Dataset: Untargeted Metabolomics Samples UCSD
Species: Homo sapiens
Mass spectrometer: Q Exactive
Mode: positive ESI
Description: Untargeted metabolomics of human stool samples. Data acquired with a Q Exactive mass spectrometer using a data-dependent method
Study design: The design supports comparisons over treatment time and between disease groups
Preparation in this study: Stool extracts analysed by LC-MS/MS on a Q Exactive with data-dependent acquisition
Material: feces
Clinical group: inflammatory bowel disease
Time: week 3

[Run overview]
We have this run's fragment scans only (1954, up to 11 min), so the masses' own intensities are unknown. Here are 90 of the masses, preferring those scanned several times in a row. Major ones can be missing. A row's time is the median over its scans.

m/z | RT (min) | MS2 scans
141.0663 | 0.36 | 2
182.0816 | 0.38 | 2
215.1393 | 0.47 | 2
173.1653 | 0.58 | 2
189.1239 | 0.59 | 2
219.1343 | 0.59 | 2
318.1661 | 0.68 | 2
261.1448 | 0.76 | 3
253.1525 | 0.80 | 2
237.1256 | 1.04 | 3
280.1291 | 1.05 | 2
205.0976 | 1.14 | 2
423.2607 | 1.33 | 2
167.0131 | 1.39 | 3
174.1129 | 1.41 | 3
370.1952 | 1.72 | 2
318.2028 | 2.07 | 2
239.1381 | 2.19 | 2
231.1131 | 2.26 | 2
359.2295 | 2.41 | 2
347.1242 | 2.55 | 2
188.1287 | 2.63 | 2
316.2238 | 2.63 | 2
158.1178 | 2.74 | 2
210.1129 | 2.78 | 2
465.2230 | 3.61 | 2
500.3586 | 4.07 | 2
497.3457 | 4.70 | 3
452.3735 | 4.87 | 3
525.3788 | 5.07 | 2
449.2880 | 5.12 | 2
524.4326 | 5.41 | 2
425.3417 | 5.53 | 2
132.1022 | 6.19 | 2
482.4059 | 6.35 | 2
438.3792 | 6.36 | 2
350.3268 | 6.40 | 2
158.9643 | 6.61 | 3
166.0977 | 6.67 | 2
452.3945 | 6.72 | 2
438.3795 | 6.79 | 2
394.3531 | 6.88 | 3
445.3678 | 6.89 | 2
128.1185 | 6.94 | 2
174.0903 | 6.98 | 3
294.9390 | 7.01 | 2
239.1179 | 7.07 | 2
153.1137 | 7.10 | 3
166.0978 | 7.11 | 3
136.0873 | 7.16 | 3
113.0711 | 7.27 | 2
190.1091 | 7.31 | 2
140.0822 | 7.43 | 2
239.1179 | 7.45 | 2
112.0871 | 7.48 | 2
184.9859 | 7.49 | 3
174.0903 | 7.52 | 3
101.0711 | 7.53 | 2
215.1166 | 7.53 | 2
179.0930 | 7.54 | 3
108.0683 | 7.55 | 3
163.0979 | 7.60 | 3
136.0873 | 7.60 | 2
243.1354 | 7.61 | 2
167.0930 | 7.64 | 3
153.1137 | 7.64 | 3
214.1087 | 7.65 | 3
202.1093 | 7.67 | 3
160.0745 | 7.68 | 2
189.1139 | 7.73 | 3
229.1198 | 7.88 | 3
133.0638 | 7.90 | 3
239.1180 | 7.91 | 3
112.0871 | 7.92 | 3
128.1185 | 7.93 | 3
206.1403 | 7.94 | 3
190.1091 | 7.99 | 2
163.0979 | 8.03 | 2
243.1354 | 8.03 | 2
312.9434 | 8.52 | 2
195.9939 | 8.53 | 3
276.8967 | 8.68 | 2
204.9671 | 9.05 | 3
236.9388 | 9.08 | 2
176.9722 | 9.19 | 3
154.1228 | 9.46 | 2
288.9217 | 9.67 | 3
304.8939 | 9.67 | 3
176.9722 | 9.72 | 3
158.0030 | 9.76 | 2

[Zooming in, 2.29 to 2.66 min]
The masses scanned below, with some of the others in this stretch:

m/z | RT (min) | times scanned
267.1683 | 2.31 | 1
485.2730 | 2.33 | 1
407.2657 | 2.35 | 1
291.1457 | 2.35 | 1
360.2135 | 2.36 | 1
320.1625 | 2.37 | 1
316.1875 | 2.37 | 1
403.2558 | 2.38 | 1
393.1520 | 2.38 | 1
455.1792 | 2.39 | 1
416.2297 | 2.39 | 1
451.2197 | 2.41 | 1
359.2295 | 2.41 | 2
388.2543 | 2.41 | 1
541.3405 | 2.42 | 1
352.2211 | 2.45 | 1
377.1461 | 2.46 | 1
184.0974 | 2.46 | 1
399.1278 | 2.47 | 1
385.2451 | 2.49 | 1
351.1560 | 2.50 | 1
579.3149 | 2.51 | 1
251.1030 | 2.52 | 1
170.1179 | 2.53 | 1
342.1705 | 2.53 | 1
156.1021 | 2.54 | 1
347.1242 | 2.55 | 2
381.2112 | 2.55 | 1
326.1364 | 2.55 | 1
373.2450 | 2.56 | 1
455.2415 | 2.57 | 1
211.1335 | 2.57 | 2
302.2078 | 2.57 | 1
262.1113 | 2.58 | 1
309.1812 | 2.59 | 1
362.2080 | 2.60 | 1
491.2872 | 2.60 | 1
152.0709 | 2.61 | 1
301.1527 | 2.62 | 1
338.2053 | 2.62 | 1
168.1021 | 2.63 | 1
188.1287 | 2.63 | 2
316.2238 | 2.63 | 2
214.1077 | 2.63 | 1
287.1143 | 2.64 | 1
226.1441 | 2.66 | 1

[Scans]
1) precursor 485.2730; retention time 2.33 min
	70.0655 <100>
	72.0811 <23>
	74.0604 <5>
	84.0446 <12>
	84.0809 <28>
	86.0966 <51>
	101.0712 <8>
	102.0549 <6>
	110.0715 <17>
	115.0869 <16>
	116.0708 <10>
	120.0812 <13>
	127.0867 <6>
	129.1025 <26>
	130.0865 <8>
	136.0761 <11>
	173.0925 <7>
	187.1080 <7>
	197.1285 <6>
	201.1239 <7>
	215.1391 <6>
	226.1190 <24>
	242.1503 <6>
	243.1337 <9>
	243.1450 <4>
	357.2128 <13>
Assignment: Ion C21H37N6O7+, likely [M+H]+ of C21H36N6O7; structure open. (p = 0.93).
Peak assignments:
  70.0655 C4H8N+
  72.0811 C4H10N+
  74.0604 C3H8NO+
  84.0446 C4H6NO+
  84.0809 C5H10N+
  86.0966 C5H12N+
  101.0712 C4H9N2O+
  102.0549 C4H8NO2+
  110.0715 C5H8N3+
  115.0869 C5H11N2O+
  116.0708 C5H10NO2+
  120.0812 C8H10N+
  127.0867 C6H11N2O+
  129.1025 C6H13N2O+
  130.0865 C6H12NO2+
  136.0761 C8H10NO+
  173.0925 C7H13N2O3+
  187.1080 C8H15N2O3+
  197.1285 C10H17N2O2+
  201.1239 C9H17N2O3+
  215.1391 C10H19N2O3+
  226.1190 C10H16N3O3+
  242.1503 C11H20N3O3+
  243.1337 C11H19N2O4+
  243.1450 C10H19N4O3+
  357.2128 C16H29N4O5+ (loss of C5H8N2O2)

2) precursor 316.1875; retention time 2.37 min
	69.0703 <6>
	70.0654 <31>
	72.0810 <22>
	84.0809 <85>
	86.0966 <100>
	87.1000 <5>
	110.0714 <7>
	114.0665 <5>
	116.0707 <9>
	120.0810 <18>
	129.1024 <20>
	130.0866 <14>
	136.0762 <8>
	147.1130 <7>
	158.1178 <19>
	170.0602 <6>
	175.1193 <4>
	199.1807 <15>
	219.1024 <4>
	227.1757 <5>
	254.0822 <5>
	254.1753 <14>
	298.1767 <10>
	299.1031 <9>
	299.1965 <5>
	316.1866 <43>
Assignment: Candidate ion formulas, none certain: C14H26N3O5+ 0.77. If right, neutral C14H25N3O5, [M+H]+. Under C14H26N3O5+: assigned ions: 298.1767 C14H24N3O4+, 227.1757 C12H23N2O2+, 219.1024 C13H15O3+, 199.1807 C11H23N2O+, 170.0602 C11H8NO+, 158.1178 C8H16NO2+, 147.1130 C6H15N2O2+, 136.0762 C8H10NO+, 130.0866 C6H12NO2+, 129.1024 C6H13N2O+, 120.0810 C8H10N+, 116.0707 C5H10NO2+, 114.0665 C4H8N3O+, 110.0714 C5H8N3+, 86.0966 C5H12N+, 84.0809 C5H10N+, 72.0810 C4H10N+, 70.0654 C4H8N+, 69.0703 C5H9+.

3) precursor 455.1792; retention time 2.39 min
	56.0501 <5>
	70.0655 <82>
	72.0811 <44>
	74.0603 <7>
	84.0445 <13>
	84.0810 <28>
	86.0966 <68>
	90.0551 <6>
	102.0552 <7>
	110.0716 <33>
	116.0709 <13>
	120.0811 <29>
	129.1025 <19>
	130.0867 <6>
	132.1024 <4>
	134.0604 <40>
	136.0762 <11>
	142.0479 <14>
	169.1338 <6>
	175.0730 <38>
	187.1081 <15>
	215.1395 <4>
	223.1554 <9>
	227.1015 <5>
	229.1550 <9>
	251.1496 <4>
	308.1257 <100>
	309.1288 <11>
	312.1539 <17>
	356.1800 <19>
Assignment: [M+H]+ of C20H22N8O5; best candidate, uncertain: Methotrexate, CN(Cc1cnc2nc(=N)[nH]c(N)c2n1)c1ccc(C(=O)NC(CCC(=O)O)C(=O)O)cc1. (p = 0.62). Class: Carboxylic acids and derivatives.
Candidates for C20H22N8O5 [M+H]+, with the chance of each:
  Methotrexate, CN(Cc1cnc2nc(=N)[nH]c(N)c2n1)c1ccc(C(=O)NC(CCC(=O)O)C(=O)O)cc1: 0.62
  CNc1cc(Cc2cnc3nc(N)nc(N)c3n2)ccc1C(=O)NC(CCC(=O)O)C(=O)O: 0.03
  CN(Cc1cnc2c(N)nc(N)nc2n1)c1ccc(C(=O)NC(CCC(=O)O)C(=O)O)cc1: 0.03
  something else: 0.32
Peak assignments:
  56.0501 C3H6N+
  70.0655 C4H8N+
  72.0811 C4H10N+
  74.0603 C3H8NO+
  84.0445 C4H6NO+
  84.0810 C5H10N+
  86.0966 C5H12N+
  90.0551 C3H8NO2+
  102.0552 C4H8NO2+
  110.0716 C5H8N3+
  116.0709 C5H10NO2+
  120.0811 C8H10N+
  129.1025 C6H13N2O+
  130.0867 C6H12NO2+
  132.1024 C6H14NO2+
  134.0604 C8H8NO+
  136.0762 C8H10NO+
  169.1338 C9H17N2O+
  175.0730 C7H7N6+
  187.1081 C8H15N2O3+

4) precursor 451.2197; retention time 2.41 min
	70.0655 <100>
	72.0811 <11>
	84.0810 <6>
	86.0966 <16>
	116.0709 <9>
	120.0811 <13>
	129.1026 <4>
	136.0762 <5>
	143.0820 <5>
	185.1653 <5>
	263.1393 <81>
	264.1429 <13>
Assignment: Ion C21H31N4O7+, likely [M+H]+ of C21H30N4O7; structure open. (p = 0.96).
Peak assignments:
  70.0655 C4H8N+
  72.0811 C4H10N+
  84.0810 C5H10N+
  86.0966 C5H12N+
  116.0709 C5H10NO2+
  120.0811 C8H10N+
  129.1026 C6H13N2O+
  136.0762 C8H10NO+
  143.0820 C6H11N2O2+
  185.1653 C10H21N2O+
  263.1393 C14H19N2O3+ (loss of C7H12N2O4)

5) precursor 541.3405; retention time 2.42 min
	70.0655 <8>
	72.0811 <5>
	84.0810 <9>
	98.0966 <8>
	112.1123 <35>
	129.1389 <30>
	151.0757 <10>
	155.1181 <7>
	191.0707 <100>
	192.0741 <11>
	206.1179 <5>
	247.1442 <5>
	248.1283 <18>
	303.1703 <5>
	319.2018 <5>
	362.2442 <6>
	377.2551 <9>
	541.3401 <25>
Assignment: Ion C30H45N4O5+, likely [M+H]+ of C30H44N4O5; structure open. (p = 0.90).
Peak assignments:
  70.0655 C4H8N+
  72.0811 C4H10N+
  84.0810 C5H10N+
  98.0966 C6H12N+
  112.1123 C7H14N+
  129.1389 C7H17N2+
  151.0757 C9H11O2+
  155.1181 C8H15N2O+
  191.0707 C11H11O3+
  206.1179 C12H16NO2+
  247.1442 C14H19N2O2+
  248.1283 C14H18NO3+
  303.1703 C17H23N2O3+
  319.2018 C18H27N2O3+
  362.2442 C20H32N3O3+ (loss of C10H13NO2)
  377.2551 C20H33N4O3+ (loss of C10H12O2)
  541.3401 C30H45N4O5+ (precursor)

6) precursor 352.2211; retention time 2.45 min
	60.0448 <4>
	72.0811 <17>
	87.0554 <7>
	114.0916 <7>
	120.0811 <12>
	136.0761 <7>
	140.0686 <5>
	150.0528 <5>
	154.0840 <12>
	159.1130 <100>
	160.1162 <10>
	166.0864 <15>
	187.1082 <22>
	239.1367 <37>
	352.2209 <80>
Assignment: Ion C16H31N3NaO4+, likely [M+Na]+ of C16H31N3O4; structure open. (p = 0.95).
Peak assignments:
  60.0448 C2H6NO+
  72.0811 C4H10N+
  87.0554 C3H7N2O+
  114.0916 C6H12NO+
  120.0811 C8H10N+
  136.0761 C8H10NO+
  140.0686 C5H11NNaO2+
  150.0528 C6H9NNaO2+
  154.0840 C6H13NNaO2+ (loss of C10H18N2O2)
  159.1130 C7H15N2O2+ (loss of C9H16NNaO2)
  166.0864 C9H12NO2+
  187.1082 C8H15N2O3+ (loss of C8H16NNaO)
  239.1367 C10H20N2NaO3+ (loss of C6H11NO)
  352.2209 C16H31N3NaO4+ (precursor)

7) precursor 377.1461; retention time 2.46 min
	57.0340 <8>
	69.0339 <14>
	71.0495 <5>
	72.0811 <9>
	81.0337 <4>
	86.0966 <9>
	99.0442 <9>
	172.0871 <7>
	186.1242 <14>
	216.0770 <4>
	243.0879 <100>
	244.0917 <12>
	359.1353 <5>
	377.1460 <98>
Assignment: C17H20N4O6, [M+H]+: Riboflavin or an isomer (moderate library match). Cc1cc2nc3c(=O)[nH]c(=O)nc-3n(CC(O)C(O)C(O)CO)c2cc1C.
Peak assignments:
  57.0340 C3H5O+
  69.0339 C4H5O+
  71.0495 C4H7O+
  81.0337 C5H5O+
  99.0442 C5H7O2+
  172.0871 C10H10N3+
  216.0770 C11H10N3O2+ (loss of C6H11NO4)
  243.0879 C12H11N4O2+ (loss of C5H10O4)
  359.1353 C17H19N4O5+ (loss of H2O)
  377.1460 C17H21N4O6+ (precursor)

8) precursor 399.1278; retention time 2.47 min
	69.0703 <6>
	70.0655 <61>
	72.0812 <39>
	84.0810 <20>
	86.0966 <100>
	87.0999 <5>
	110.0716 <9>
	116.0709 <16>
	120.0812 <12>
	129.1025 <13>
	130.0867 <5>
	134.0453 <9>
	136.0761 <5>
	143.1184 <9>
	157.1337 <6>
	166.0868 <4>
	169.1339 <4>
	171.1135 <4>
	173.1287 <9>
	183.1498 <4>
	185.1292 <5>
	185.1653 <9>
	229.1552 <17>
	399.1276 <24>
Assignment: Comes out with scan 7, and the two masses fit one molecule, C17H20N4O6, as [M+H]+ there and [M+Na]+ here. [M+Na]+ of C17H20N4O6, probably Riboflavin, Cc1cc2nc3c(=O)[nH]c(=O)nc-3n(CC(O)C(O)C(O)CO)c2cc1C. (p = 0.72).
Candidates for C17H20N4O6 [M+Na]+, with the chance of each:
  Riboflavin, Cc1cc2nc3c(=O)[nH]c(=O)nc-3n(CC(O)C(O)C(O)CO)c2cc1C: 0.72
  something else: 0.28
Peak assignments:
  69.0703 C5H9+
  70.0655 C4H8N+
  72.0812 C4H10N+
  84.0810 C5H10N+
  86.0966 C5H12N+
  110.0716 C5H8N3+
  116.0709 C5H10NO2+
  120.0812 C8H10N+
  129.1025 C6H13N2O+
  130.0867 C6H12NO2+
  134.0453 C4H8NO4+
  136.0761 C8H10NO+
  143.1184 C7H15N2O+
  166.0868 C9H12NO2+
  169.1339 C9H17N2O+
  171.1135 C8H15N2O2+
  185.1292 C9H17N2O2+
  399.1276 C17H20N4NaO6+ (precursor)

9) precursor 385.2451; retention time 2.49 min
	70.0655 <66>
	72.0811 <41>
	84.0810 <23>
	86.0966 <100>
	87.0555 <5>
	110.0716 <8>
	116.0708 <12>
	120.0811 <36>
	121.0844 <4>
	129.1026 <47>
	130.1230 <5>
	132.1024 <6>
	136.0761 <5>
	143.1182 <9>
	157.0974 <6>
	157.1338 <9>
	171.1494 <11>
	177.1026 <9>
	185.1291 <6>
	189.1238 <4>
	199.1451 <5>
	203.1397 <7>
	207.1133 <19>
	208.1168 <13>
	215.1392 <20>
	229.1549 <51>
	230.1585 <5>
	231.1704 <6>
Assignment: Ion C18H33N4O5+, likely [M+H]+ of C18H32N4O5; structure open. (p = 0.98).
Candidates for C18H32N4O5 [M+H]+, with the chance of each:
  CCC(C)C(NC(=O)C(NC(=O)CN)C(C)C)C(=O)N1CCCC1C(=O)O (in silico): 0.07
  CC(C)CC(NC(=O)C(NC(=O)CN)C(C)C)C(=O)N1CCCC1C(=O)O (in silico): 0.04
  something else: 0.89
Peak assignments:
  70.0655 C4H8N+
  72.0811 C4H10N+
  84.0810 C5H10N+
  86.0966 C5H12N+
  87.0555 C3H7N2O+
  110.0716 C5H8N3+
  116.0708 C5H10NO2+
  120.0811 C8H10N+
  129.1026 C6H13N2O+
  130.1230 C7H16NO+
  132.1024 C6H14NO2+
  136.0761 C8H10NO+
  143.1182 C7H15N2O+
  157.0974 C7H13N2O2+
  157.1338 C8H17N2O+
  171.1494 C9H19N2O+
  177.1026 C10H13N2O+
  185.1291 C9H17N2O2+
  189.1238 C8H17N2O3+ (loss of C10H16N2O2)
  199.1451 C10H19N2O2+ (loss of C8H14N2O3)
  203.1397 C9H19N2O3+ (loss of C9H14N2O2)
  207.1133 C11H15N2O2+ (loss of C7H18N2O3)
  215.1392 C10H19N2O3+ (loss of C8H14N2O2)
  229.1549 C11H21N2O3+ (loss of C7H12N2O2)
  231.1704 C11H23N2O3+ (loss of C7H10N2O2)

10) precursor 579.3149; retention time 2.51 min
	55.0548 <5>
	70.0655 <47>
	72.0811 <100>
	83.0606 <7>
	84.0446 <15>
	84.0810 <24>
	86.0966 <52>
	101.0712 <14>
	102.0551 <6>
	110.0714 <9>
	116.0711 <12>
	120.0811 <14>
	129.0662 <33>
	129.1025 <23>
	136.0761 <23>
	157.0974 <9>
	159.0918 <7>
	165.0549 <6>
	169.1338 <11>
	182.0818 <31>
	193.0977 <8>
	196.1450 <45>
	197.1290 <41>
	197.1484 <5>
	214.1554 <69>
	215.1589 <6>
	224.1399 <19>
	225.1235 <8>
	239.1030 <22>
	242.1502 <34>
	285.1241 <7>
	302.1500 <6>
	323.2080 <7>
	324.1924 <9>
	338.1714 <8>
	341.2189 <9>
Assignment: Candidate ion formulas, none certain: C27H43N6O8+ 0.15. Small ions: 169.1338 C9H17N2O+, 159.0918 C10H11N2+, 157.0974 C7H13N2O2+, 136.0761 C8H10NO+, 129.1025 C6H13N2O+, 129.0662 C5H9N2O2+, 120.0811 C8H10N+, 116.0711 C5H10NO2+, 110.0714 C5H8N3+, 102.0551 C4H8NO2+, 101.0712 C4H9N2O+, 86.0966 C5H12N+, 84.0810 C5H10N+, 84.0446 C4H6NO+, 83.0606 C4H7N2+, 72.0811 C4H10N+, 70.0655 C4H8N+, 55.0548 C4H7+. Possible markers: 136.0761 (tyrosine immonium), 86.0966 (leucine or isoleucine immonium), 84.0810 (lysine or pipecolate immonium).

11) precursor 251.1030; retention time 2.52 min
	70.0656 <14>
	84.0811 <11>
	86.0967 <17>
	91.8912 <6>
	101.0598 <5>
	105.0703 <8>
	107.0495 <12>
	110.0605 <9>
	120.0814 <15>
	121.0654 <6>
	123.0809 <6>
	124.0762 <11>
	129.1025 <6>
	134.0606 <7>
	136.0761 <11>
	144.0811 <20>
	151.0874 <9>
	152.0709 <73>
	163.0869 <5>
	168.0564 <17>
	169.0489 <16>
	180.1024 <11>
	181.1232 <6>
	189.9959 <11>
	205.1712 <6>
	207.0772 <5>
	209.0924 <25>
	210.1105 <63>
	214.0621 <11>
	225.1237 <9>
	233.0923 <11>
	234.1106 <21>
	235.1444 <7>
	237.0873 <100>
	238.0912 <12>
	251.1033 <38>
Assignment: Ion C12H15N2O4+, likely [M+H]+ of C12H14N2O4; structure open. (p = 0.81).
Peak assignments:
  70.0656 C4H8N+ (loss of C8H7NO4)
  84.0811 C5H10N+ (loss of C7H5NO4)
  101.0598 C5H9O2+ (loss of C7H6N2O2)
  105.0703 C8H9+ (loss of C4H6N2O4)
  107.0495 C7H7O+ (loss of C5H8N2O3)
  110.0605 C6H8NO+ (loss of C6H7NO3)
  120.0814 C8H10N+ (loss of C4H5NO4)
  121.0654 C8H9O+ (loss of C4H6N2O3)
  123.0809 C8H11O+ (loss of C4H4N2O3)
  124.0762 C7H10NO+ (loss of C5H5NO3)
  134.0606 C8H8NO+ (loss of C4H7NO3)
  136.0761 C8H10NO+ (loss of C4H5NO3)
  144.0811 C10H10N+ (loss of C2H5NO4)
  151.0874 C8H11N2O+ (loss of C4H4O3)
  152.0709 C8H10NO2+ (loss of C4H5NO2)
  163.0869 C9H11N2O+ (loss of C3H4O3)
  180.1024 C10H14NO2+ (loss of C2HNO2)
  207.0772 C10H11N2O3+ (loss of C2H4O)
  209.0924 C10H13N2O3+ (loss of C2H2O)
  233.0923 C12H13N2O3+ (loss of H2O)
  237.0873 C11H13N2O4+ (loss of CH2)
  251.1033 C12H15N2O4+ (precursor)

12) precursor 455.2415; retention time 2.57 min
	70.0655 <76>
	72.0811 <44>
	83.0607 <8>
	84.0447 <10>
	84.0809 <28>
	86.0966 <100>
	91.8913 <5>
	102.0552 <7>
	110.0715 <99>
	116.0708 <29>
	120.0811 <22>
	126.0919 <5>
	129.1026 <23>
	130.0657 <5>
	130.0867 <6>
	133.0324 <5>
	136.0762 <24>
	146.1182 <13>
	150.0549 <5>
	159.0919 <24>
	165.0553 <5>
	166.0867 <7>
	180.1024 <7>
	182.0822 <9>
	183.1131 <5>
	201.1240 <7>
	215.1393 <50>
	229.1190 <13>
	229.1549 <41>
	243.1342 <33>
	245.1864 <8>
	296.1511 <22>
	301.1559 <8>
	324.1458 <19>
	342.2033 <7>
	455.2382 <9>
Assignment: Ion C23H31N6O4+, likely [M+H]+ of C23H30N6O4; structure open. (p = 0.95).
Candidates for C23H30N6O4 [M+H]+, with the chance of each:
  CCC(C)C(NC(=O)C(Cc1c[nH]c2ccccc12)NC(=O)C(N)Cc1cnc[nH]1)C(=O)O: 0.11
  CC(C)CC(NC(=O)C(Cc1c[nH]c2ccccc12)NC(=O)C(N)Cc1cnc[nH]1)C(=O)O: 0.07
  something else: 0.82
Peak assignments:
  70.0655 C4H8N+
  72.0811 C4H10N+
  83.0607 C4H7N2+
  84.0447 C4H6NO+
  84.0809 C5H10N+
  86.0966 C5H12N+
  102.0552 C4H8NO2+
  110.0715 C5H8N3+
  116.0708 C5H10NO2+
  120.0811 C8H10N+
  126.0919 C7H12NO+
  129.1026 C6H13N2O+
  130.0657 C9H8N+
  130.0867 C6H12NO2+
  136.0762 C8H10NO+
  146.1182 C7H16NO2+
  150.0549 C8H8NO2+
  159.0919 C10H11N2+
  165.0553 C9H9O3+
  166.0867 C9H12NO2+
  180.1024 C10H14NO2+
  182.0822 C9H12NO3+
  183.1131 C9H15N2O2+
  201.1240 C9H17N2O3+
  215.1393 C10H19N2O3+
  229.1190 C10H17N2O4+
  229.1549 C11H21N2O3+
  243.1342 C11H19N2O4+
  245.1864 C12H25N2O3+
  296.1511 C16H18N5O+ (loss of C7H13NO3)
  301.1559 C17H21N2O3+ (loss of C6H10N4O)
  324.1458 C17H18N5O2+ (loss of C6H13NO2)
  455.2382 C23H31N6O4+ (precursor)

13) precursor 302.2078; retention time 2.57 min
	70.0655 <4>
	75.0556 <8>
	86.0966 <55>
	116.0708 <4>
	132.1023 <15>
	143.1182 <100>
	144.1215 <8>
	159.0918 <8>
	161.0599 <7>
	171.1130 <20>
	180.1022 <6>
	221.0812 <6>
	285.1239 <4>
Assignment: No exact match. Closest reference: ValylIsoleucine, CCC(C)C(NC(=O)C(N)C(C)C)C(=O)O ([M+H]+ 231.1703), shifted by +71.0371 (+C3H5NO). 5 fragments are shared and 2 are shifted. Likely C14H27N3O4, observed as [M+H]+. The scaffold is a hypothesis.
Peak assignments:
  70.0655 C4H8N+
  86.0966 C5H12N+
  116.0708 C5H10NO2+ (loss of C9H18N2O2)
  132.1023 C6H14NO2+ (loss of C8H14N2O2)
  143.1182 C7H15N2O+ (loss of C7H13NO3)

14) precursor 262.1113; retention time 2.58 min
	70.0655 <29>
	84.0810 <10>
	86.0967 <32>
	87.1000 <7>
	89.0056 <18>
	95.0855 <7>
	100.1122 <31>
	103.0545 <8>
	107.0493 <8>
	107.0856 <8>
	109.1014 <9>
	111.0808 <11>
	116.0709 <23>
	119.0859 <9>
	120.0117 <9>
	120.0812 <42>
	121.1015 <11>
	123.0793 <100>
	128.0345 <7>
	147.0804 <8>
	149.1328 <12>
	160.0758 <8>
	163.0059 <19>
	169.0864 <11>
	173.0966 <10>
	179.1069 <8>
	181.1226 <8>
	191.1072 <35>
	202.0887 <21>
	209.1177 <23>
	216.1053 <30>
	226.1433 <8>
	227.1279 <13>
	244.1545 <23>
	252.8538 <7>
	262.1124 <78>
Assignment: Precursor loses CH2O2 to 216.1053. Small ions: 169.0864 C9H13O3+, 128.0345 C5H6NO3+, 121.1015 C9H13+, 120.0812 C8H10N+, 119.0859 C9H11+, 116.0709 C5H10NO2+, 111.0808 C7H11O+, 109.1014 C8H13+, 107.0856 C8H11+, 103.0545 C8H7+, 100.1122 C6H14N+, 95.0855 C7H11+, 86.0967 C5H12N+, 84.0810 C5H10N+, 70.0655 C4H8N+. Possible markers: 120.0812 (phenylalanine immonium), 86.0967 (leucine or isoleucine immonium), 70.0655 (proline immonium).

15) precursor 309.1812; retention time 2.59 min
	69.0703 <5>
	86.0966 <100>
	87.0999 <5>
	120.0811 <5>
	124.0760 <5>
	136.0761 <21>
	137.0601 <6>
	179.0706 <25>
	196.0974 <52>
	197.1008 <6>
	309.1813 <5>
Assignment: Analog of Ile-Tyr (CCC(C)C(N)C(=O)NC(Cc1ccc(O)cc1)C(=O)O); mass difference +14.0157, +CH2. 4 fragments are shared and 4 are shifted. That gives C16H24N2O4 ([M+H]+). Likely change: one more CH2 (methylated form or homolog). The formula is firmer than the structure.
Peak assignments:
  86.0966 C5H12N+
  120.0811 C8H10N+ (loss of C8H15NO4)
  136.0761 C8H10NO+ (loss of C8H15NO3)
  137.0601 C8H9O2+ (loss of C8H16N2O2)
  179.0706 C10H11O3+ (loss of C6H14N2O)
  196.0974 C10H14NO3+ (loss of C6H11NO)
  309.1813 C16H25N2O4+ (precursor)

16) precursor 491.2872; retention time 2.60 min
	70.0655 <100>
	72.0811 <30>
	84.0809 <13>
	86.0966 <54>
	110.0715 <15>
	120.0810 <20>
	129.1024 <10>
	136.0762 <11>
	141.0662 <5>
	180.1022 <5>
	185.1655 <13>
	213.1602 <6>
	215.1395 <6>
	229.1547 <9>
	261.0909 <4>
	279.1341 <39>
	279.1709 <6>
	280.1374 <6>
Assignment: Ion C25H39N4O6+, likely [M+H]+ of C25H38N4O6; structure open. (p = 0.94).
Candidates for C25H38N4O6 [M+H]+, with the chance of each:
  CCC(C)C(N)C(=O)NC(C(=O)N1CCCC1C(=O)NC(Cc1ccc(O)cc1)C(=O)O)C(C)C (in silico): 0.08
  CCC(C)C(NC(=O)C(N)C(C)C)C(=O)N1CCCC1C(=O)NC(Cc1ccc(O)cc1)C(=O)O (in silico): 0.03
  something else: 0.89
Peak assignments:
  70.0655 C4H8N+
  72.0811 C4H10N+
  84.0809 C5H10N+
  86.0966 C5H12N+
  110.0715 C5H8N3+
  120.0810 C8H10N+
  129.1024 C6H13N2O+
  136.0762 C8H10NO+
  141.0662 C6H9N2O2+
  180.1022 C10H14NO2+
  185.1655 C10H21N2O+
  213.1602 C11H21N2O2+
  215.1395 C10H19N2O3+
  229.1547 C11H21N2O3+
  261.0909 C18H13O2+
  279.1341 C14H19N2O4+
  279.1709 C15H23N2O3+

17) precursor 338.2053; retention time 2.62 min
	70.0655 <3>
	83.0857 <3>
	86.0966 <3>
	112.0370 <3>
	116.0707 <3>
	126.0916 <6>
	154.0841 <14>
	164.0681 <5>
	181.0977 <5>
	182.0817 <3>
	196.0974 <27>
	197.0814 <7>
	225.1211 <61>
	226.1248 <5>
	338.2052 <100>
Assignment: Ion C15H29N3NaO4+, likely [M+Na]+ of C15H29N3O4; structure open. (p = 0.92).
Peak assignments:
  70.0655 C4H8N+
  83.0857 C6H11+
  86.0966 C5H12N+
  112.0370 C3H7NNaO2+
  116.0707 C5H10NO2+
  126.0916 C7H12NO+
  154.0841 C6H13NNaO2+ (loss of C9H16N2O2)
  164.0681 C7H11NNaO2+ (loss of C8H18N2O2)
  181.0977 C9H13N2O2+
  182.0817 C9H12NO3+
  196.0974 C10H14NO3+
  197.0814 C10H13O4+
  225.1211 C9H18N2NaO3+ (loss of C6H11NO)
  338.2052 C15H29N3NaO4+ (precursor)

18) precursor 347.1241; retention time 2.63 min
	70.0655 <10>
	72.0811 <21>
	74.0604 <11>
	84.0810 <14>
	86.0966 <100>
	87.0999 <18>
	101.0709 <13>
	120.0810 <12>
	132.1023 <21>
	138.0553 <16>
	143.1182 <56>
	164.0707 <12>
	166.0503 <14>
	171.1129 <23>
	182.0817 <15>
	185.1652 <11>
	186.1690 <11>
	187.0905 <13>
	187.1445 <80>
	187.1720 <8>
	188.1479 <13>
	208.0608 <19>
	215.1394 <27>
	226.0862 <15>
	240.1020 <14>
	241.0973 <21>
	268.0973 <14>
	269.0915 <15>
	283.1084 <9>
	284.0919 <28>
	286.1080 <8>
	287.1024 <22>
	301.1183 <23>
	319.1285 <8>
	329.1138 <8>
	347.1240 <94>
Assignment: Tentative composition C17H19N2O6+. (p = 0.78).
Peak assignments:
  70.0655 C4H8N+
  72.0811 C4H10N+
  74.0604 C3H8NO+
  84.0810 C5H10N+
  86.0966 C5H12N+
  101.0709 C4H9N2O+
  120.0810 C8H10N+
  138.0553 C7H8NO2+
  164.0707 C9H10NO2+ (loss of C8H9NO4)
  166.0503 C8H8NO3+ (loss of C9H11NO3)
  182.0817 C9H12NO3+ (loss of C8H7NO3)
  208.0608 C10H10NO4+ (loss of C7H9NO2)
  226.0862 C14H12NO2+ (loss of C3H7NO4)
  240.1020 C15H14NO2+ (loss of C2H5NO4)
  241.0973 C14H13N2O2+ (loss of C3H6O4)
  268.0973 C16H14NO3+ (loss of CH5NO3)
  283.1084 C16H15N2O3+ (loss of CH2O2 + H2O)
  284.0919 C16H14NO4+ (loss of CH5NO2)
  286.1080 C16H16NO4+ (loss of CH3NO2)
  287.1024 C15H15N2O4+ (loss of C2H4O2)
  301.1183 C16H17N2O4+ (loss of CH2O2)
  319.1285 C16H19N2O5+ (loss of CO)
  329.1138 C17H17N2O5+ (loss of H2O)
  347.1240 C17H19N2O6+ (precursor)

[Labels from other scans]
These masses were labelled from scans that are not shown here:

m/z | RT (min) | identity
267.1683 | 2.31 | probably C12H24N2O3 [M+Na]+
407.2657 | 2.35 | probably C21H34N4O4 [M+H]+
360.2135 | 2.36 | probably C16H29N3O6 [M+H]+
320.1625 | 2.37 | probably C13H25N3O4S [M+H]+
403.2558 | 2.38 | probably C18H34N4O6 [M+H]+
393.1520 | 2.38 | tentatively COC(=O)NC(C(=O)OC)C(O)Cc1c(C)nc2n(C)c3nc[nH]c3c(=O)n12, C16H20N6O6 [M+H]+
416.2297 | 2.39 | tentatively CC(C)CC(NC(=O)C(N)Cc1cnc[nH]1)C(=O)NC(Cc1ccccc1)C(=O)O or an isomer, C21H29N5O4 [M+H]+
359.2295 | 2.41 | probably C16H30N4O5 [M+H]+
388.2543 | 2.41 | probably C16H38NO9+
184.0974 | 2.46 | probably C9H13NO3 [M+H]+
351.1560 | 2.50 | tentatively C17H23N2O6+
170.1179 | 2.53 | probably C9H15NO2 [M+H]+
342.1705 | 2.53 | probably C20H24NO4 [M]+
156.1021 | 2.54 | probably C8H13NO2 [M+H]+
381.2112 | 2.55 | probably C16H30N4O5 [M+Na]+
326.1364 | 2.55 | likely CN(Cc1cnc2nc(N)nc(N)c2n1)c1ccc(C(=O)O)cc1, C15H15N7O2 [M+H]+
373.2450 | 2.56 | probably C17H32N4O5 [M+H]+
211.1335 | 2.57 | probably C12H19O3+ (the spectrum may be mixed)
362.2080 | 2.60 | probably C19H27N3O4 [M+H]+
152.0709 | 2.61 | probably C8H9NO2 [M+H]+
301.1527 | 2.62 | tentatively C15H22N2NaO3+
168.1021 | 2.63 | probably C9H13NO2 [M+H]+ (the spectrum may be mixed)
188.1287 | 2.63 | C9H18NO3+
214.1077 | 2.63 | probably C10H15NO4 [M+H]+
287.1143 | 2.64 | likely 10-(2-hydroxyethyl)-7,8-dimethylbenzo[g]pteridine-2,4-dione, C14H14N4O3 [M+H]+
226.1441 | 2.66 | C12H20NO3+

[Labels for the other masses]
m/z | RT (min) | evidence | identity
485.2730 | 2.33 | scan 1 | probably C21H36N6O7 [M+H]+
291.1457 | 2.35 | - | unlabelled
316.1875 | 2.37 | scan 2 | unlabelled
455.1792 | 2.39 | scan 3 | tentatively Methotrexate, C20H22N8O5 [M+H]+
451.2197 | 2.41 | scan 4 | probably C21H30N4O7 [M+H]+
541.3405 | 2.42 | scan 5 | probably C30H44N4O5 [M+H]+
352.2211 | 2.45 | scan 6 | probably C16H31N3O4 [M+Na]+
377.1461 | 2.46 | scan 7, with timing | probably [M+H]+ of the molecule that gives 399.1278 (likely Riboflavin)
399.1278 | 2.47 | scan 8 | likely Riboflavin, C17H20N4O6 [M+Na]+
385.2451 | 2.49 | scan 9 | probably C18H32N4O5 [M+H]+
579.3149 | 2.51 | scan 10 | unlabelled
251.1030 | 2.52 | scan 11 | probably C12H14N2O4 [M+H]+
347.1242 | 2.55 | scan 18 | tentatively C17H19N2O6+
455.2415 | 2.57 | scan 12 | probably C23H30N6O4 [M+H]+
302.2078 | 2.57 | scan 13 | probably C14H27N3O4 [M+H]+
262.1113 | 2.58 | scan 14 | unlabelled
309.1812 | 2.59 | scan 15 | probably C16H24N2O4 [M+H]+
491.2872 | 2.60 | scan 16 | probably C25H38N4O6 [M+H]+
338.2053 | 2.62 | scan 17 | probably C15H29N3O4 [M+Na]+
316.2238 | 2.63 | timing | probably [M+H]+ of the molecule that gives 338.2053 (C15H29N3O4)

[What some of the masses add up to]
- At 2.47 min, 2 masses probably come from one molecule, likely Riboflavin (C17H20N4O6): 399.1278 [M+Na]+ and 377.1461 [M+H]+.
- At 2.62 min, 2 masses probably come from one molecule, C15H29N3O4: 338.2053 [M+Na]+ and 316.2238 [M+H]+.